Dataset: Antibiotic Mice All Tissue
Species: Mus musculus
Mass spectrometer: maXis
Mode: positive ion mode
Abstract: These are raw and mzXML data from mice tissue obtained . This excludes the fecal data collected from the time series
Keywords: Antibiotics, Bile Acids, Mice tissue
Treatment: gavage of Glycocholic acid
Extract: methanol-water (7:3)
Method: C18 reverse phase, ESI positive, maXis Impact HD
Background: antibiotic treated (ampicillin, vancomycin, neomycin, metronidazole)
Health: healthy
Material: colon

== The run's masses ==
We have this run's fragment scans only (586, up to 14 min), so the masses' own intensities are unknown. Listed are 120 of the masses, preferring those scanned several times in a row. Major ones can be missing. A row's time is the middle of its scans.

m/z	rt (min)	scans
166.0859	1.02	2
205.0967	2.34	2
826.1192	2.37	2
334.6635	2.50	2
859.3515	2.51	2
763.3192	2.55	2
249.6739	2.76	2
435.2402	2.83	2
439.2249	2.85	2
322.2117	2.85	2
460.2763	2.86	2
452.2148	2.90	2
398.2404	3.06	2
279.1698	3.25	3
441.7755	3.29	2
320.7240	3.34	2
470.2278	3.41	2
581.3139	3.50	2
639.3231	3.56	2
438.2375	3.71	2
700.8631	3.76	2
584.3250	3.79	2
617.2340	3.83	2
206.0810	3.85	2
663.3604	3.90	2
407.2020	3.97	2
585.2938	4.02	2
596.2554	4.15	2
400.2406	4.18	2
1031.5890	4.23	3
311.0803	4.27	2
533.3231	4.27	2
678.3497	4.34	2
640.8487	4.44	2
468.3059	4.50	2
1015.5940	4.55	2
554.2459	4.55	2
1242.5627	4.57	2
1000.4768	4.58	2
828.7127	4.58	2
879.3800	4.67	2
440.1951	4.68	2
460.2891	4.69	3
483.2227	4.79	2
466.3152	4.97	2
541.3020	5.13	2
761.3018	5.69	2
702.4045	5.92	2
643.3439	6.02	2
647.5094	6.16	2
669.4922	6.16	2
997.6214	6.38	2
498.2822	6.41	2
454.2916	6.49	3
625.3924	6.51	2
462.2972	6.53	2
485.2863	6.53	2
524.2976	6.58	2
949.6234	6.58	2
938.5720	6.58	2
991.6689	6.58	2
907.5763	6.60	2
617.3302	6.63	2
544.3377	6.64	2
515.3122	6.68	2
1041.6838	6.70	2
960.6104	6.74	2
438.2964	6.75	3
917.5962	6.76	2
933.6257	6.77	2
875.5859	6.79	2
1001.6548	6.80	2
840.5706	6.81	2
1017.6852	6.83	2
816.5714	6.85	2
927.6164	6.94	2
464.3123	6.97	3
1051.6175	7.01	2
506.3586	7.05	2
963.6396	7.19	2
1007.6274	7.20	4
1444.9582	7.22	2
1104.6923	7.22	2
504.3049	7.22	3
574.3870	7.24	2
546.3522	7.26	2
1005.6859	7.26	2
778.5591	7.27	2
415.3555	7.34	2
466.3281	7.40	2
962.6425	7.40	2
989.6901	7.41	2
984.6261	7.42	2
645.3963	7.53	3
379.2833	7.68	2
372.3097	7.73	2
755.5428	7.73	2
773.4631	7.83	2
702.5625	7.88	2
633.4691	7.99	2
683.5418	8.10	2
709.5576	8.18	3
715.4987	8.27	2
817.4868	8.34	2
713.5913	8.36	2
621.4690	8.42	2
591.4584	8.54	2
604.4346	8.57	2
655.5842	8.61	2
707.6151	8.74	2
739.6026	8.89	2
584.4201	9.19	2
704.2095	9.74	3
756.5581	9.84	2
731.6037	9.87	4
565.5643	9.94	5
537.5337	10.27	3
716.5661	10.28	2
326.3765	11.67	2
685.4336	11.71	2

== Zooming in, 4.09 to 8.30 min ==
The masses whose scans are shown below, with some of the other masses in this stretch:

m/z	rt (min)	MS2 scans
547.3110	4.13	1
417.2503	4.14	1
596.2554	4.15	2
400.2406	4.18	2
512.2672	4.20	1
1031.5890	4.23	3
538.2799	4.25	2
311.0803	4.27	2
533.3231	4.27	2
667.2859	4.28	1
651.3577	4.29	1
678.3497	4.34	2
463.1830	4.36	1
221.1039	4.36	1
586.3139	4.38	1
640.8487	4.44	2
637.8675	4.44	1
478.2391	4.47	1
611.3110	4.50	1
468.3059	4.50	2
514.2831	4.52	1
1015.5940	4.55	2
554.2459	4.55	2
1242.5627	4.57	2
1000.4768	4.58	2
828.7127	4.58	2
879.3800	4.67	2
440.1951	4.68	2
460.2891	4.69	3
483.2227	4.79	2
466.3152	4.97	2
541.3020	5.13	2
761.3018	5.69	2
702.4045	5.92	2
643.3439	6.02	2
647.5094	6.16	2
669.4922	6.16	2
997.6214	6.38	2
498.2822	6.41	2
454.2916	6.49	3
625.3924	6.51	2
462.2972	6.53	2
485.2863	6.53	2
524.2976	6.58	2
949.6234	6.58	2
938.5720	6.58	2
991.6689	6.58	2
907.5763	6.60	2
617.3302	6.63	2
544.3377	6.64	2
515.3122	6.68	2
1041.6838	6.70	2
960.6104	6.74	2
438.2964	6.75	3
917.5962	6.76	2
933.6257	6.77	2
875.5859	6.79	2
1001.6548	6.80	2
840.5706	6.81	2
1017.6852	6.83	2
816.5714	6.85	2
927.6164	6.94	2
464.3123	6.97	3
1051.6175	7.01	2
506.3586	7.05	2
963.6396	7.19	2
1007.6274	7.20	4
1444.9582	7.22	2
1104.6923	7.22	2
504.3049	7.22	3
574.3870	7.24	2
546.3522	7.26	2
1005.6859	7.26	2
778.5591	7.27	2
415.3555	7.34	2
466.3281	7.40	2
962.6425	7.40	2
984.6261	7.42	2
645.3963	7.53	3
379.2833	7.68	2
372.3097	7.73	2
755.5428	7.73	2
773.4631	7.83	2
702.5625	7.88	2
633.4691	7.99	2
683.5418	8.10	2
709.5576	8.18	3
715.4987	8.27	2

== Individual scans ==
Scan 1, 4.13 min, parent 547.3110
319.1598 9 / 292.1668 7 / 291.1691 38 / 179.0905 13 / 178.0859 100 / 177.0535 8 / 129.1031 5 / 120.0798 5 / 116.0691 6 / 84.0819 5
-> Ion C28H43N4O7+, likely [M+H]+ of C28H42N4O7; structure open. (p = 0.77).
Fragment ions:
m/z 120.0798 C8H10N+
m/z 177.0535 C10H9O3+
m/z 178.0859 C10H12NO2+
m/z 291.1691 C16H23N2O3+
m/z 319.1598 C12H23N4O6+

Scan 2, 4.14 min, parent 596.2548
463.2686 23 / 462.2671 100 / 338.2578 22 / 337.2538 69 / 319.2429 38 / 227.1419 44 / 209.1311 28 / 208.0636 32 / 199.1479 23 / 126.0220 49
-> [M+H]+ of C26H45NO10S2; a weak lead is 3-Sulfocholyltaurine, CC(CCC(=O)NCCS(=O)(=O)O)C1CCC2C3C(O)CC4CC(OS(=O)(=O)O)CCC4(C)C3CC(O)C12C or something close to it. (p = 0.52). Likely class: Steroids and steroid derivatives.
Fragment ions:
m/z 126.0220 C2H8NO3S+
m/z 199.1479 C15H19+
m/z 208.0636 C7H14NO4S+
m/z 209.1311 C16H17+
m/z 227.1419 C16H19O+
m/z 319.2429 C21H35S+
m/z 337.2538 C21H37OS+
Candidates for C26H45NO10S2 [M+H]+, with the chance of each:
3-Sulfocholyltaurine, CC(CCC(=O)NCCS(=O)(=O)O)C1CCC2C3C(O)CC4CC(OS(=O)(=O)O)CCC4(C)C3CC(O)C12C 0.40
CC(CCC(=O)NCCS(=O)(=O)O)C1CCC2C3C(OS(=O)(=O)O)CC4CC(O)CCC4(C)C3CC(O)C12C 0.13
CC(CCC(=O)NCCS(=O)(=O)O)C1CCC2C3C(OS(=O)(=O)O)C(O)C4CC(O)CCC4(C)C3CCC12C 0.06
not listed 0.41

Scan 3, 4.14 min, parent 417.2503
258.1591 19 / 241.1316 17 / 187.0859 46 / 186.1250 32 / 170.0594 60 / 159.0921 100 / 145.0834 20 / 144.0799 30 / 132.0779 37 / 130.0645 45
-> [M+H]+ of C22H32N4O4; a weak lead is CC(C)CC(NC(=O)C(NC(=O)C(N)Cc1c[nH]c2ccccc12)C(C)C)C(=O)O or something close to it. (p = 0.52).
Fragment ions:
m/z 130.0645 C9H8N+
m/z 144.0799 C10H10N+
m/z 159.0921 C10H11N2+
m/z 170.0594 C11H8NO+
m/z 187.0859 C11H11N2O+
m/z 241.1316 C15H17N2O+
m/z 258.1591 C15H20N3O+
Candidates for C22H32N4O4 [M+H]+, with the chance of each:
CC(C)CC(NC(=O)C(NC(=O)C(N)Cc1c[nH]c2ccccc12)C(C)C)C(=O)O 0.23
CCC(C)C(NC(=O)C(NC(=O)C(N)Cc1c[nH]c2ccccc12)C(C)C)C(=O)O 0.07
not listed 0.70

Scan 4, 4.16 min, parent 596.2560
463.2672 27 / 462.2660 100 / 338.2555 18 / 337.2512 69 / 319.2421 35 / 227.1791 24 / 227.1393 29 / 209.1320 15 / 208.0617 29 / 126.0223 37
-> Tentative composition C26H46NO10S2+. This scan alone may not settle the call. (p = 0.72).
Fragment ions:
m/z 126.0223 C2H8NO3S+
m/z 209.1320 C16H17+
m/z 227.1791 C17H23+
m/z 319.2421 C24H31+
m/z 337.2512 C24H33O+
m/z 462.2660 C22H40NO9+
Candidates for C26H45NO10S2 [M+H]+, with the chance of each:
3-Sulfocholyltaurine, CC(CCC(=O)NCCS(=O)(=O)O)C1CCC2C3C(O)CC4CC(OS(=O)(=O)O)CCC4(C)C3CC(O)C12C 0.10
CC(CCC(=O)NCCS(=O)(=O)O)C1CCC2C3C(OS(=O)(=O)O)CC4CC(O)CCC4(C)C3CC(O)C12C 0.03
not listed 0.87

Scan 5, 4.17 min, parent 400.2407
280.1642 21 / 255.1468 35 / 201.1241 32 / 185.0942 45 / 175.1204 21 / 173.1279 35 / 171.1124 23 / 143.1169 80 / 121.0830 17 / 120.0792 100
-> Fragments with one fitting formula: 171.1124 C8H15N2O2+. Formula: undetermined. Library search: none.

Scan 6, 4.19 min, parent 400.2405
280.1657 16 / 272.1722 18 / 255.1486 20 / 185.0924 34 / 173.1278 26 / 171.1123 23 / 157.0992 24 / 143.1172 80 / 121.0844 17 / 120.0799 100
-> Fragments with one fitting formula: 171.1123 C8H15N2O2+, 120.0799 C8H10N+. Often a marker: 120.0799 (phenylalanine immonium); isomers are possible. Formula: undetermined. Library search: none.

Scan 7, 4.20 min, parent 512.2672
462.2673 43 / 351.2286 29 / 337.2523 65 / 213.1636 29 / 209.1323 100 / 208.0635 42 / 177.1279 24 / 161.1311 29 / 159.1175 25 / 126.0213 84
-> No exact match. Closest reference: taurohyocholic acid, CC(CCC(=O)NCCS(=O)(=O)O)C1CCC2C3C(O)C(O)C4CC(O)CCC4(C)C3CCC12C ([M+H-H2O]+ 498.2884), shifted by +13.9793 (+O -H2). That gives C26H42NO7S+. The formula is firmer than the structure.
Fragment ions:
m/z 126.0213 C2H8NO3S+
m/z 161.1311 C12H17+
m/z 208.0635 C7H14NO4S+
m/z 209.1323 C16H17+
m/z 213.1636 C16H21+
m/z 337.2523 C24H33O+

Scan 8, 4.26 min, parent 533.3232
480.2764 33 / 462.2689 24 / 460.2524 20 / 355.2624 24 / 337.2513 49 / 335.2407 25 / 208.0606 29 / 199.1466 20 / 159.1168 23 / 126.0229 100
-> Ion formula C26H49N2O7S+; adduct and structure open. (p = 0.99). Likely class: Steroids and steroid derivatives.
Fragment ions:
m/z 159.1168 C12H15+
m/z 199.1466 C15H19+
m/z 208.0606 C10H10NO4+
m/z 355.2624 C24H35O2+
m/z 480.2764 C26H42NO5S+

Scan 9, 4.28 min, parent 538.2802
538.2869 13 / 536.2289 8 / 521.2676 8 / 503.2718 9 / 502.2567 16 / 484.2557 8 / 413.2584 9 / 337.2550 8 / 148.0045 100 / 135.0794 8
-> Ion C26H45NNaO7S+, likely [M+Na]+ of C26H45NO7S; structure open.

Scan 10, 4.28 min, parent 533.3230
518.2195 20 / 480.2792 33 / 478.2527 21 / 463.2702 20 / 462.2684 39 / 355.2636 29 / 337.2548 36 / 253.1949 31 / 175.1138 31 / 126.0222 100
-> Elutes with scan 9, and the two masses fit one molecule, C26H45NO7S, as [M+Na]+ there and [M+NH4]+ here. That would make the ion C26H49N2O7S+.
Fragment ions:
m/z 126.0222 C2H8NO3S+
m/z 175.1138 C9H19OS+
m/z 253.1949 C19H25+
m/z 337.2548 C21H37OS+
m/z 463.2702 C23H43O7S+
Candidates for C26H45NO7S [M+NH4]+, with the chance of each:
taurohyocholic acid, CC(CCC(=O)NCCS(=O)(=O)O)C1CCC2C3C(O)C(O)C4CC(O)CCC4(C)C3CCC12C 0.09
CC(CCC(=O)NCCS(=O)(=O)O)C1CCC2C3(O)CCC4CC(O)CCC4(C)C3CC(O)C12C 0.05
not listed 0.86

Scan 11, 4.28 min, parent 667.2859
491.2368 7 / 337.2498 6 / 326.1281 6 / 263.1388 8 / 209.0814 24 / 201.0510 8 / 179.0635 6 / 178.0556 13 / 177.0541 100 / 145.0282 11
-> Tentative composition C35H43N2O11+. (p = 0.75).
Fragment ions:
m/z 145.0282 C9H5O2+
m/z 177.0541 C10H9O3+
m/z 201.0510 C7H9N2O5+
m/z 263.1388 C14H19N2O3+
m/z 337.2498 C24H33O+
m/z 491.2368 C25H35N2O8+

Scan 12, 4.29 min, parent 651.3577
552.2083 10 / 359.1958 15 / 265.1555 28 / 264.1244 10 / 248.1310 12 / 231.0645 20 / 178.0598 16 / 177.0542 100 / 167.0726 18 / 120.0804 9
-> Ion C32H51N4O10+, likely [M+H]+ of C32H50N4O10; structure open. This scan alone may not settle the call. (p = 0.79).
Fragment ions:
m/z 120.0804 C8H10N+
m/z 167.0726 C12H9N+•
m/z 177.0542 C10H9O3+
m/z 231.0645 C13H11O4+
m/z 248.1310 C17H16N2+•
m/z 264.1244 C17H16N2O+•
m/z 265.1555 C17H19N3+•
m/z 359.1958 C20H27N2O4+
Candidates for C32H50N4O10 [M+H]+, with the chance of each:
CC(C)CC(NC(=O)C(Cc1ccccc1)NCC(=O)C(O)C(O)C(O)CO)C(=O)NC(CC(C)C)C(=O)N1CCCC1C(=O)O (in silico) 0.13
not listed 0.87

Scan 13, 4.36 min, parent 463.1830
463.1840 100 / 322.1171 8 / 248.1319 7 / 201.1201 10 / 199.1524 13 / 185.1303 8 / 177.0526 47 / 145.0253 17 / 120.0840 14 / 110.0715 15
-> Likely Diferuloyl putrescine, COc1cc(C=CC(=O)NCCCCNC(=O)C=Cc2ccc(O)c(OC)c2)ccc1O (C24H28N2O6, [M+Na]+). (p = 0.74). Likely class: Cinnamic acids and derivatives. Another ion of the same compound would help confirm this.
Fragment ions:
m/z 145.0253 C7H6NaO2+
m/z 177.0526 C8H10NaO3+
m/z 201.1201 C7H18N2NaO3+
m/z 322.1171 C18H19NaO4+•
m/z 463.1840 precursor

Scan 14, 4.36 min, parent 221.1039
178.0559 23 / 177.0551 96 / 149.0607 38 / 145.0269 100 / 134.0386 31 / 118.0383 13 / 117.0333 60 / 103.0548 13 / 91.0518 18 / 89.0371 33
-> Probably not a sample metabolite as such: calcium adduct ion, CaC6H19N3O3+. (p = 0.62)

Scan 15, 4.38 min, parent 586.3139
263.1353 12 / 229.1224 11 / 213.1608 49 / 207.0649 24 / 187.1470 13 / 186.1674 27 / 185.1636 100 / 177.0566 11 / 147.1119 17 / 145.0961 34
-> Fragments with one fitting formula: 147.1119 C6H15N2O2+, 145.0961 C6H13N2O2+. Formula: undetermined. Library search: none.

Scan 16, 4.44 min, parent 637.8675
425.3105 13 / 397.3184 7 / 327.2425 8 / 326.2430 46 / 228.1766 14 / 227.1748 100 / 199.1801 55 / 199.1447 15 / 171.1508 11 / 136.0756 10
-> Fragments with one fitting formula: 136.0756 C8H10NO+. Formula: undetermined. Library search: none.

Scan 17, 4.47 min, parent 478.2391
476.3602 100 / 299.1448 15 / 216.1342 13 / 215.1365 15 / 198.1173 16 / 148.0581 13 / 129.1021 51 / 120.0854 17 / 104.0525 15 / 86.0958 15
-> Fragments with one fitting formula: 129.1021 C6H13N2O+, 86.0958 C5H12N+. Often a marker: 86.0958 (leucine or isoleucine immonium); isomers are possible. Formula: undetermined. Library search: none.

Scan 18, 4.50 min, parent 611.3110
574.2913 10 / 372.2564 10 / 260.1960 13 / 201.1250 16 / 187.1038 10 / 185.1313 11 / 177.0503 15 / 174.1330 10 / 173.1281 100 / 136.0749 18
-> Fragments with one fitting formula: 173.1281 C8H17N2O2+. Formula: undetermined. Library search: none.

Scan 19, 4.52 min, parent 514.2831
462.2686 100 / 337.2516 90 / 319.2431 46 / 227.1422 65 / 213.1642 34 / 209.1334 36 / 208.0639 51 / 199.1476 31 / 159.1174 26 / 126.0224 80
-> Ion formula C26H44NO7S+; adduct and structure open. (p = 0.97). Likely class: Steroids and steroid derivatives.
Fragment ions:
m/z 126.0224 C2H8NO3S+
m/z 199.1476 C15H19+
m/z 208.0639 C7H14NO4S+
m/z 213.1642 C16H21+
m/z 227.1422 C16H19O+
m/z 319.2431 C21H35S+
m/z 337.2516 C24H33O+

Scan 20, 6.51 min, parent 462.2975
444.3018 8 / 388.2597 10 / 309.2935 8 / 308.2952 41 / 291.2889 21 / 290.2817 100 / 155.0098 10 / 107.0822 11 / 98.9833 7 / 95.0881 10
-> Tentative composition C23H45NO6P+. This scan alone may not settle the call.

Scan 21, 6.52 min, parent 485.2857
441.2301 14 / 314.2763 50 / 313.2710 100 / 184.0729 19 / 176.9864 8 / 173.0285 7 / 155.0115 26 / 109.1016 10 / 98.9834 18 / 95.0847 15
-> Ion formula C22H46O9P+; adduct and structure open. This scan alone may not settle the call.

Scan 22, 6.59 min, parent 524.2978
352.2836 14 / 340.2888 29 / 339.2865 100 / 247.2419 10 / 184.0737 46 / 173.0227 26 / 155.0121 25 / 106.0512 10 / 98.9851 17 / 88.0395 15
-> A weak lead: LPS 18:1, C24H46NO9P, [M+H]+. (p = 0.64).
Fragment ions:
m/z 88.0395 C3H6NO2+
m/z 184.0737 C5H15NO4P+
m/z 247.2419 C18H31+
m/z 339.2865 C21H39O3+
m/z 352.2836 C21H38NO3+

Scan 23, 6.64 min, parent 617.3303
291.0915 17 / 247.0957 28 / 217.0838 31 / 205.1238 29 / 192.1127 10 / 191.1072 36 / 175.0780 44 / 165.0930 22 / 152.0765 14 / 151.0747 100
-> Formula: undetermined. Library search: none.

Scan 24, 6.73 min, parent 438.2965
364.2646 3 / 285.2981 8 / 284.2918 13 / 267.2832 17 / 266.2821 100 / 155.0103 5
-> A weak lead: LPE O-16:1, C21H44NO6P, [M+H]+. This scan alone may not settle the call. (p = 0.55).
Fragment ions:
m/z 155.0103 C3H8O5P+
m/z 266.2821 C18H36N+

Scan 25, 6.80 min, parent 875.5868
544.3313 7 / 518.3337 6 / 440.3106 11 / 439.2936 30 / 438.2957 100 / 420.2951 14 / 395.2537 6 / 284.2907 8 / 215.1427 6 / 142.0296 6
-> Appears at about the same time as scan 24, and the two masses fit one molecule, C21H44NO6P, as [M+H]+ there and [2M+H]+ here. The ion is then C42H89N2O12P2+.
Fragment ions:
m/z 438.2957 C21H45NO6P+
m/z 440.3106 C21H47NO6P+
m/z 518.3337 C23H54NO7P2+

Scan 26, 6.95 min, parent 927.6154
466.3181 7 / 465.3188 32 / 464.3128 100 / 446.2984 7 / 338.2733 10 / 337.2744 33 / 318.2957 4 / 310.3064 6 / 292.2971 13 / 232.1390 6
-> A weak lead: LPE O-18:2, C23H46NO6P, [2M+H]+. Another ion of the same compound would help confirm this. (p = 0.58)

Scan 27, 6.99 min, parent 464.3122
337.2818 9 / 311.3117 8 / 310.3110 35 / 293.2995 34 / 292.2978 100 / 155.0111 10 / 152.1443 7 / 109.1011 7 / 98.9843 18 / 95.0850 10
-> Appears at about the same time as scan 26, and together they fit one molecule, C23H46NO6P, as [2M+H]+ there and [M+H]+ here. A weak lead: LPE O-18:2, C23H46NO6P, [M+H]+. This scan alone may not settle the call. (p = 0.67).
Fragment ions:
m/z 95.0850 C7H11+
m/z 98.9843 H4O4P+
m/z 109.1011 C8H13+
m/z 292.2978 C20H38N+
m/z 310.3110 C20H40NO+

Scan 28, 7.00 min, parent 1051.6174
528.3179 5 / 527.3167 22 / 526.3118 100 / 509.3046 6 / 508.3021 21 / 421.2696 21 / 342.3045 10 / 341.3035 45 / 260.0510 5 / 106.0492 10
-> Ion formula C48H97N2O18P2+; adduct and structure open. Some main peaks are unassigned, so the spectrum may be mixed.

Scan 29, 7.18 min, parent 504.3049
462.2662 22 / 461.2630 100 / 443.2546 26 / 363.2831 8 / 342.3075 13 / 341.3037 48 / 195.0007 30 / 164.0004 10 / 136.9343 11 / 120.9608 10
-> Likely the lipid LPE 18:0 (C23H48NO7P, [M+Na]+). This scan alone may not settle the call. (p = 0.77).
Fragment ions:
m/z 341.3037 C21H41O3+
m/z 461.2630 C21H43NaO7P+

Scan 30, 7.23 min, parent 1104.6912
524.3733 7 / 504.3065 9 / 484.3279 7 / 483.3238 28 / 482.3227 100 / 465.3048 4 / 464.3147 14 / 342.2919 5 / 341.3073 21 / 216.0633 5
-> Tentative composition C56H104N3O14P2+. Another ion of the same compound would help confirm this. (p = 0.57).
Fragment ions:
m/z 216.0633 C5H15NO6P+

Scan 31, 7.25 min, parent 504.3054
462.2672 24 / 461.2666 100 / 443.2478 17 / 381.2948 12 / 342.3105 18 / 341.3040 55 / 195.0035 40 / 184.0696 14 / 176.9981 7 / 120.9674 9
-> Ion formula C23H48NNaO7P+; adduct and structure open. This scan alone may not settle the call.

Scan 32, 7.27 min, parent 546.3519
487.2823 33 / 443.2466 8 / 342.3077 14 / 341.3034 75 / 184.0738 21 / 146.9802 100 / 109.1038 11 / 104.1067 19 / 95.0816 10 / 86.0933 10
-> Ion formula C26H54NNaO7P+; adduct and structure open. This scan alone may not settle the call.

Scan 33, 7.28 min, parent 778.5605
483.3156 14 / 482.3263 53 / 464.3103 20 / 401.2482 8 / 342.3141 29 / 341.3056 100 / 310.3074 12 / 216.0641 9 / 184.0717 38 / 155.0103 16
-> Ion C41H81NO10P+, likely [M+H]+ of C41H80NO10P; structure open. (p = 0.78).
Fragment ions:
m/z 155.0103 C3H8O5P+
m/z 184.0717 C5H15NO4P+
m/z 216.0641 C12H10NO3+
m/z 341.3056 C21H41O3+
m/z 342.3141 C24H40N+
m/z 401.2482 C28H33O2+
m/z 464.3103 C23H47NO6P+

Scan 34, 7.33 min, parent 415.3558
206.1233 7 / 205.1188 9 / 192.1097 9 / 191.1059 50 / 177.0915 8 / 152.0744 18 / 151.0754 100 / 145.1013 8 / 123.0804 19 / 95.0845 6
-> Tentative formulas, best first: C28H47O2+, score 0.75. Assuming C28H47O2+: peaks explained: 191.1059 C12H15O2+, 151.0754 C9H11O2+, 145.1013 C11H13+, 123.0804 C8H11O+, 95.0845 C7H11+. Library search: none.

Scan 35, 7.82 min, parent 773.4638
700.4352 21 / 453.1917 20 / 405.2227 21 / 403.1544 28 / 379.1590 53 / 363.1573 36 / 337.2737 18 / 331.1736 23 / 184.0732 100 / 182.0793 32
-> Formula: undetermined. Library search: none.

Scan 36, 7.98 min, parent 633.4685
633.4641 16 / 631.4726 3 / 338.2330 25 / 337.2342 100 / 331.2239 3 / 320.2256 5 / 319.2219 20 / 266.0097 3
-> Tentative composition C36H66NaO7+. (p = 0.71).
Fragment ions:
m/z 319.2219 C18H32NaO3+
m/z 337.2342 C18H34NaO4+
m/z 633.4641 precursor
Candidates for C36H66O7 [M+Na]+, with the chance of each:
CCCCCC=CCC(O)C(O)CCCCCCCC(=O)OC(CCCCCCCC(=O)O)C(O)CC=CCCCCC (in silico) 0.06
CCCCCC=CCC(O)C(O)CCCCCCCC(=O)OC(CC=CCCCCC)C(O)CCCCCCCC(=O)O (in silico) 0.03
CCCCCCC(O)CC=CCCCCCCC(O)C(=O)OC(CCCCCCC=CCC(O)CCCCCC)C(=O)O (in silico) 0.03
not listed 0.88

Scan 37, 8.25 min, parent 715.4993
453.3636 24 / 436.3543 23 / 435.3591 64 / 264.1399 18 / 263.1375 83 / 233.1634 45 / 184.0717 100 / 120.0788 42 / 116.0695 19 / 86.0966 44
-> Fragments with one fitting formula: 116.0695 C5H10NO2+, 86.0966 C5H12N+. Formula: undetermined. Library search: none.

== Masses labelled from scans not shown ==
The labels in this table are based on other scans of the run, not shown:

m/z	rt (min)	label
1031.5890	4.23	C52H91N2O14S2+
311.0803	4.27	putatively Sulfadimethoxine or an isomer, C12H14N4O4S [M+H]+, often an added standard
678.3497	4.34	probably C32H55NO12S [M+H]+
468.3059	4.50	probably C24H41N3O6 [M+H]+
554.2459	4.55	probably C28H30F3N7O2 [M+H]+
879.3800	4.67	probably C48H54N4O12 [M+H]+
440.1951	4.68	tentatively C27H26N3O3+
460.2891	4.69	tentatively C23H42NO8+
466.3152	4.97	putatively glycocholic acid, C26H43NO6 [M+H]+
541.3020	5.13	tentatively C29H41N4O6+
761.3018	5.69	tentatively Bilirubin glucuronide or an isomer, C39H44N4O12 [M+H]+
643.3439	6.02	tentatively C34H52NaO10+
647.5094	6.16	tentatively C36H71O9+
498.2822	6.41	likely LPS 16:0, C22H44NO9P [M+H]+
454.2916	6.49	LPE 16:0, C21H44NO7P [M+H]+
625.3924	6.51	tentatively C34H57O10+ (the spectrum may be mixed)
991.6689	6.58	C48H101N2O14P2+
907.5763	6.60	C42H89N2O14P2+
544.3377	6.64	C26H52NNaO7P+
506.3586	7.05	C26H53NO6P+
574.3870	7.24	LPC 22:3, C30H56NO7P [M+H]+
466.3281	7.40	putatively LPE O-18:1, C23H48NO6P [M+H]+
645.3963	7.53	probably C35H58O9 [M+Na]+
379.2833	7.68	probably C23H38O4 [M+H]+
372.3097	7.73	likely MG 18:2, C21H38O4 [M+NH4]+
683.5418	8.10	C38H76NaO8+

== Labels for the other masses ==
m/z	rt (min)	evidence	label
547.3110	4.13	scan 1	probably C28H42N4O7 [M+H]+
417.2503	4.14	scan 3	tentatively CC(C)CC(NC(=O)C(NC(=O)C(N)Cc1c[nH]c2ccccc12)C(C)C)C(=O)O or an isomer, C22H32N4O4 [M+H]+
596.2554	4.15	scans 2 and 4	tentatively 3-Sulfocholyltaurine or an isomer, C26H45NO10S2 [M+H]+
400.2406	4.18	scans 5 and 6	unknown
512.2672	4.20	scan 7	C26H42NO7S+
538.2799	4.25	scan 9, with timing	probably [M+Na]+ of the molecule that gives 533.3231 (C26H45NO7S)
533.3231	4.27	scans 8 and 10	probably C26H45NO7S [M+NH4]+
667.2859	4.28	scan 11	tentatively C35H43N2O11+
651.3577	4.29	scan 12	probably C32H50N4O10 [M+H]+
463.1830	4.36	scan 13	likely Diferuloyl putrescine, C24H28N2O6 [M+Na]+
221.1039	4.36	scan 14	probably a calcium adduct ion
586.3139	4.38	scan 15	unknown
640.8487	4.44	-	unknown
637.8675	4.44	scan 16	unknown
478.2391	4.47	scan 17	unknown
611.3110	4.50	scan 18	unknown
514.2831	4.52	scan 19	C26H44NO7S+
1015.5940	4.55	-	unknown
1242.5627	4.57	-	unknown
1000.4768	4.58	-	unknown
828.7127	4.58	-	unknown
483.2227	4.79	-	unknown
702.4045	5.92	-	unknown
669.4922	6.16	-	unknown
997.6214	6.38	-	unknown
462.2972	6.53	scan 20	tentatively C23H45NO6P+
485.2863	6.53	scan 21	probably C22H46O9P+
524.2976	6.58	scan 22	tentatively LPS 18:1, C24H46NO9P [M+H]+
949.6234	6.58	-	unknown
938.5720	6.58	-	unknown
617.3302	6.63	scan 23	unknown
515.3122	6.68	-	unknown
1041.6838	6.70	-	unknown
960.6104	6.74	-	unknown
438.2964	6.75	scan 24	tentatively LPE O-16:1, C21H44NO6P [M+H]+
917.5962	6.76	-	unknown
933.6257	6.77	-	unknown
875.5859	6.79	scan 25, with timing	probably [2M+H]+ of the molecule that gives 438.2964 (tentatively LPE O-16:1)
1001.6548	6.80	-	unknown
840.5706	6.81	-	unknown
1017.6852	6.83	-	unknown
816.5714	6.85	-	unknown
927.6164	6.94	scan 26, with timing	probably [2M+H]+ of the molecule that gives 464.3123 (tentatively LPE O-18:2)
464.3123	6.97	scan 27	tentatively LPE O-18:2, C23H46NO6P [M+H]+
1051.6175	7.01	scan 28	probably C48H97N2O18P2+ (the spectrum may be mixed)
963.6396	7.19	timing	probably [2M+H]+ of the molecule that gives 504.3049 (likely LPE 18:0)
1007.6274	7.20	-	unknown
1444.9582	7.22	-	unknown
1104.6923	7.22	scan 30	tentatively C56H104N3O14P2+
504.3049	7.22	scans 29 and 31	likely LPE 18:0, C23H48NO7P [M+Na]+
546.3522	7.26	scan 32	probably C26H54NNaO7P+
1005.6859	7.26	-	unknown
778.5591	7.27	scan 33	probably C41H80NO10P [M+H]+
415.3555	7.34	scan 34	unknown
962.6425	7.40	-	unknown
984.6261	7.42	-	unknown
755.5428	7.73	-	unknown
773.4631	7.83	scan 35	unknown
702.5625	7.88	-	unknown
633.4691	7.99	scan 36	tentatively C36H66NaO7+
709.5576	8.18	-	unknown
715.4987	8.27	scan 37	unknown

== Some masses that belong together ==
- At 4.27 min, 2 masses probably come from one molecule, C26H45NO7S: 533.3231 [M+NH4]+ and 538.2799 [M+Na]+.
- At 6.75 min, 2 masses probably come from one molecule, tentatively LPE O-16:1 (C21H44NO6P): 438.2964 [M+H]+ and 875.5859 [2M+H]+.
- At 6.97 min, 2 masses probably come from one molecule, tentatively LPE O-18:2 (C23H46NO6P): 464.3123 [M+H]+ and 927.6164 [2M+H]+.
- At 7.22 min, 2 masses probably come from one molecule, likely LPE 18:0 (C23H48NO7P): 504.3049 [M+Na]+ and 963.6396 [2M+H]+.